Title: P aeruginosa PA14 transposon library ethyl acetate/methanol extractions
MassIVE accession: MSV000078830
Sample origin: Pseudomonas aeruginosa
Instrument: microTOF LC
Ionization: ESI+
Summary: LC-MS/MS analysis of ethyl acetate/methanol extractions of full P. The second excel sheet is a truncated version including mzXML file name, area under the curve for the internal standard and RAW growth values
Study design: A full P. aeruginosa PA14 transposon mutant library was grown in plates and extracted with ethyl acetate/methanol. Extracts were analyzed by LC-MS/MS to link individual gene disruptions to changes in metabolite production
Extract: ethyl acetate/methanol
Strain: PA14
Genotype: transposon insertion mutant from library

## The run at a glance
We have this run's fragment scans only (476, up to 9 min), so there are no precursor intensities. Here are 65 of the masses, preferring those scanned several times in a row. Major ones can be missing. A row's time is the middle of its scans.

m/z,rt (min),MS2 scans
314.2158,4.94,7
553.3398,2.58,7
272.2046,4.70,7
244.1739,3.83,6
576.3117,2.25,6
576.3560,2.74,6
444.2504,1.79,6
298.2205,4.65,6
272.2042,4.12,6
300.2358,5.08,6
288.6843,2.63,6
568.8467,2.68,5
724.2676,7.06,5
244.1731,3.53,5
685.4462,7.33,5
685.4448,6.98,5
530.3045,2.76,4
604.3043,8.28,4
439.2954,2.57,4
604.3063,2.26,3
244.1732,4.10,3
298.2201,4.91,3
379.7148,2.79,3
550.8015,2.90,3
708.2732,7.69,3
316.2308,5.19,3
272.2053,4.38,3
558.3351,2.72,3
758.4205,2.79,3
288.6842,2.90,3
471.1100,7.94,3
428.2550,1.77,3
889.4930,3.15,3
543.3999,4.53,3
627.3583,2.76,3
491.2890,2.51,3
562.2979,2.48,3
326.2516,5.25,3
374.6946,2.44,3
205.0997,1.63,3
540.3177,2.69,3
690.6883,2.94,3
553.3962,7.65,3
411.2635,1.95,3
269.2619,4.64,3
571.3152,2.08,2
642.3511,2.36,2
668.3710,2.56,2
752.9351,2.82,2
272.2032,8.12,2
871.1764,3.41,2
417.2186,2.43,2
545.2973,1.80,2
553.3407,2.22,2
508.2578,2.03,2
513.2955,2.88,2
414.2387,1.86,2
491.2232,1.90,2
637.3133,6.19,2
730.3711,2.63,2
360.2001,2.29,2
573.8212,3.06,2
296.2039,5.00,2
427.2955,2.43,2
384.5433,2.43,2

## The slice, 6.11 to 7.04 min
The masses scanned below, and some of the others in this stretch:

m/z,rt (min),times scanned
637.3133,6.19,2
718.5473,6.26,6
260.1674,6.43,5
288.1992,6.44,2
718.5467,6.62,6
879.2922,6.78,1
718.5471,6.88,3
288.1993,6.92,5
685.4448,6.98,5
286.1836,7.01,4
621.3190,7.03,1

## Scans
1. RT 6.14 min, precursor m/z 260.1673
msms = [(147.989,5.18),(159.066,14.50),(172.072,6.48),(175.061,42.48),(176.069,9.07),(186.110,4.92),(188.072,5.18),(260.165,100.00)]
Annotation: Reads as calcium adduct ion (CaC15H26N+).

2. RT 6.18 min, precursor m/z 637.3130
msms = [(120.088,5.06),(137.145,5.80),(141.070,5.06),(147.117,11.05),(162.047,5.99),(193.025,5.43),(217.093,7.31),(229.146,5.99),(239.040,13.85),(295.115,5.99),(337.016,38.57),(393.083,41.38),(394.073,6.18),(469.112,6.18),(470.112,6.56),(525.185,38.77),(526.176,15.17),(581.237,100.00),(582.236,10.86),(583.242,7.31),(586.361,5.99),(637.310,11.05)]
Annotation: Best ion formula, uncertain: C33H51O8P2+. This scan alone may not settle the call.
Structure candidates for C33H50O8P2 [M+H]+, most likely first:
- CC(C)(C)c1ccc(OP2(=O)OCC3(CO2)COP(=O)(Oc2ccc(C(C)(C)C)cc2C(C)(C)C)OC3)c(C(C)(C)C)c1, p=0.30
- none of these, p=0.70
Peak assignments:
- 141.070 C11H9+
- 147.117 C11H15+
- 193.025 C6H10O5P+
- 393.083 C15H23O8P2+
- 525.185 C25H35O8P2+ (C8H16 lost)
- 581.237 C29H43O8P2+ (C4H8 lost)
- 637.310 precursor

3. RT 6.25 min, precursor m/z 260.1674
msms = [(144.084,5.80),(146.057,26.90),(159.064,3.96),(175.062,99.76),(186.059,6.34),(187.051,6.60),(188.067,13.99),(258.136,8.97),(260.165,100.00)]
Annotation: Ion C16H22NO2+, likely [M+H]+ of C16H21NO2; structure open. This scan alone may not settle the call.
Structure candidates for C16H21NO2 [M+H]+, most likely first:
- 2-heptyl-3-hydroxy-4(1H)-Quinolone, CCCCCCCc1nc2ccccc2c(O)c1O, p=0.38
- 2-heptan-2-yl-3-hydroxy-1H-quinolin-4-one, CCCCCC(C)c1[nH]c2ccccc2c(=O)c1O, p=0.05
- none of these, p=0.57

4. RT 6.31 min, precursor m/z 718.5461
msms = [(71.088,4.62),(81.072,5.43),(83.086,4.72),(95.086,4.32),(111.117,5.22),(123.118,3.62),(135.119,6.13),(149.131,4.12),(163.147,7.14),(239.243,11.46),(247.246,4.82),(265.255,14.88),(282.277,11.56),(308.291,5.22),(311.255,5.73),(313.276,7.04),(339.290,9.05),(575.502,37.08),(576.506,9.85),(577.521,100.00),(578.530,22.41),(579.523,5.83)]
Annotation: Likely the lipid PE 34:1 (C39H76NO8P, [M+H]+).
Peak assignments:
- 83.086 C6H11+
- 95.086 C7H11+
- 111.117 C8H15+
- 135.119 C10H15+
- 149.131 C11H17+
- 163.147 C12H19+
- 265.255 C18H33O+
- 282.277 C18H36NO+
- 311.255 C19H35O3+
- 313.276 C19H37O3+
- 339.290 C21H39O3+
- 575.502 C37H67O4+
- 577.521 C37H69O4+ (C2H8NO4P lost)
- 578.530 C33H73NO4P+ (C6H4O4 lost)

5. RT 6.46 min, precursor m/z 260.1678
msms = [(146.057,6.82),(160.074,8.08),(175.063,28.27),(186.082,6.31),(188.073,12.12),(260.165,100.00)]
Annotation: [M+H]+ of C16H21NO2, probably 2-heptyl-3-hydroxy-4(1H)-Quinolone, CCCCCCCc1nc2ccccc2c(O)c1O.
Structure candidates for C16H21NO2 [M+H]+, most likely first:
- 2-heptyl-3-hydroxy-4(1H)-Quinolone, CCCCCCCc1nc2ccccc2c(O)c1O, p=0.80
- none of these, p=0.20
Peak assignments:
- 160.074 C10H10NO+ (C6H12O lost)
- 260.165 precursor

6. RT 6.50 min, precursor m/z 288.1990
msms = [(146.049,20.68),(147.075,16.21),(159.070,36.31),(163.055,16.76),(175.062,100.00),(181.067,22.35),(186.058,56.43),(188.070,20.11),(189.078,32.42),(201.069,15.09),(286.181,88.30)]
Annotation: The ion is C18H26NO2+.

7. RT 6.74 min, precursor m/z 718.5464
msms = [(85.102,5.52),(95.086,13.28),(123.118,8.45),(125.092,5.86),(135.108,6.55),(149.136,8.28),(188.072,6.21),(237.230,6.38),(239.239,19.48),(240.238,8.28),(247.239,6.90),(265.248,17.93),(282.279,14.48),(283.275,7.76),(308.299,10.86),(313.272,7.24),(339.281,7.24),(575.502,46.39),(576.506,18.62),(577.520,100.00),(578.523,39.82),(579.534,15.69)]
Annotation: Likely the lipid PE 34:1 (C39H76NO8P, [M+H]+).
Peak assignments:
- 85.102 C6H13+
- 95.086 C7H11+
- 123.118 C9H15+
- 188.072 C11H10NO2+
- 239.239 C16H31O+
- 247.239 C18H31+
- 282.279 C18H36NO+
- 313.272 C19H37O3+
- 577.520 C37H69O4+ (C2H8NO4P lost)
- 579.534 C37H71O4+ (C2H6NO4P lost)

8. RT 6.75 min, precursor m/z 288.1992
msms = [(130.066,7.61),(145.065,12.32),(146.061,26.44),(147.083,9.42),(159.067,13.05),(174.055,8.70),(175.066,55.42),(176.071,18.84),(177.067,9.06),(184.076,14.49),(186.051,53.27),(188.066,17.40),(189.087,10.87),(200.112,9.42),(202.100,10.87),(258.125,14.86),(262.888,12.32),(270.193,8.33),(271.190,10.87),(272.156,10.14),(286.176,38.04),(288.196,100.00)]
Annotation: Best ion formula, uncertain: C18H26NO2+. This scan alone may not settle the call. Some main peaks are unassigned, so the spectrum may be mixed.

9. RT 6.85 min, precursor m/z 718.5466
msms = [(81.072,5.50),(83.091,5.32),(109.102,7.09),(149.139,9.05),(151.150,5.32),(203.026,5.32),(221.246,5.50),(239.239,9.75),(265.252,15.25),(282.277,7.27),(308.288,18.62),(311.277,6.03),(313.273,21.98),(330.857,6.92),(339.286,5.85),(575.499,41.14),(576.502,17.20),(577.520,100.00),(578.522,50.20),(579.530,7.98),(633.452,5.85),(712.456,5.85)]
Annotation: Likely the lipid PE 34:1 (C39H76NO8P, [M+H]+).
Peak assignments:
- 109.102 C8H13+
- 239.239 C16H31O+
- 265.252 C18H33O+
- 282.277 C18H36NO+
- 313.273 C19H37O3+
- 339.286 C21H39O3+
- 577.520 C37H69O4+ (C2H8NO4P lost)
- 578.522 C33H73NO4P+ (C6H4O4 lost)
- 633.452 C34H66O8P+ (C5H11N lost)

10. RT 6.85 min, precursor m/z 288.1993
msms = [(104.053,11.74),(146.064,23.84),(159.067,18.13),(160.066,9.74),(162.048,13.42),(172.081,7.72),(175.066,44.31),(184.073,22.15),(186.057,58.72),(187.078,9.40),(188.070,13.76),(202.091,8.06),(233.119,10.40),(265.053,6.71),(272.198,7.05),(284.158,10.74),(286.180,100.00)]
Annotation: Best ion formula, uncertain: C18H26NO2+.

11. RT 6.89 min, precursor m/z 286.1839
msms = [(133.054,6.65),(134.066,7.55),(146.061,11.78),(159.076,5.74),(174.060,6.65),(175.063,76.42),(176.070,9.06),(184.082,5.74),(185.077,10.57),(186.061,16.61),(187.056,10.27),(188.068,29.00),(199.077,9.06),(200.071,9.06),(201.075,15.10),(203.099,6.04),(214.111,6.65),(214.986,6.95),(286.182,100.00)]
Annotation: Best ion formula, uncertain: C18H24NO2+. This scan alone may not settle the call.
Structure candidates for C18H23NO2 [M+H]+, most likely first:
- 1-hydroxy-2-(non-1-en-1-yl)quinolin-4-one, CCCCCCCC=Cc1cc(=O)c2ccccc2n1O, p=0.33
- CCCCCCCC=Cc1[nH]c2ccccc2c(=O)c1O (in silico), p=0.04
- none of these, p=0.63
Peak assignments:
- 146.061 C9H8NO+ (C9H16O lost)
- 176.070 C10H10NO2+ (C8H14 lost)
- 199.077 C13H11O2+ (C5H13N lost)
- 200.071 C12H10NO2+ (C6H14 lost)
- 286.182 precursor

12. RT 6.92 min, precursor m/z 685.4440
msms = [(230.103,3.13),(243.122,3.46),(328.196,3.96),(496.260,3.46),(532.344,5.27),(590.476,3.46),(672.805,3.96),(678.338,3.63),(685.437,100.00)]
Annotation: Best ion formula, uncertain: C42H63NaO4P+. This ion alone may not settle the call.

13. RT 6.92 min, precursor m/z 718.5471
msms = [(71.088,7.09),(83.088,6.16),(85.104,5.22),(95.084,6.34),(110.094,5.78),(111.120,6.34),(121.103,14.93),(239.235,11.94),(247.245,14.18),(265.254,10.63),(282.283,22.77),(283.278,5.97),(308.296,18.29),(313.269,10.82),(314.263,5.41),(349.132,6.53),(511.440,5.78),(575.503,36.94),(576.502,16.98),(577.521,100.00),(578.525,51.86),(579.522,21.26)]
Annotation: Likely the lipid PE 34:1 (C39H76NO8P, [M+H]+).
Peak assignments:
- 95.084 C7H11+
- 239.235 C16H31O+
- 247.245 C18H31+
- 265.254 C18H33O+
- 308.296 C20H38NO+
- 511.440 C31H59O5+
- 575.503 C37H67O4+
- 576.502 C36H66NO4+
- 577.521 C37H69O4+ (C2H8NO4P lost)
- 578.525 C33H73NO4P+ (C6H4O4 lost)

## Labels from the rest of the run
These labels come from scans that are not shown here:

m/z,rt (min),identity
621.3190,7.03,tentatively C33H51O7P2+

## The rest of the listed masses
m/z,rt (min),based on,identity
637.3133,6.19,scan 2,tentatively C33H51O8P2+
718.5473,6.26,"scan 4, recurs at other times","likely PE 34:1, C39H76NO8P [M+H]+ (perhaps background, or a peak's tail)"
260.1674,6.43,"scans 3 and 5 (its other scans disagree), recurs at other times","likely 2-heptyl-3-hydroxy-4(1H)-Quinolone, C16H21NO2 [M+H]+ (perhaps background, or a peak's tail)"
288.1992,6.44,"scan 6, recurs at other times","probably C18H26NO2+ (perhaps background, or a peak's tail)"
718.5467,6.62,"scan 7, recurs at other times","likely PE 34:1, C39H76NO8P [M+H]+ (perhaps background, or a peak's tail)"
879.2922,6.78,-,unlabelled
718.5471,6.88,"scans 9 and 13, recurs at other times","likely PE 34:1, C39H76NO8P [M+H]+ (perhaps background, or a peak's tail)"
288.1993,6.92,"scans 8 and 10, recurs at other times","tentatively C18H26NO2+ (the spectrum may be mixed) (perhaps background, or a peak's tail)"
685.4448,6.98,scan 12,tentatively C42H63NaO4P+
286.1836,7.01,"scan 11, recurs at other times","tentatively C18H24NO2+ (perhaps background, or a peak's tail)"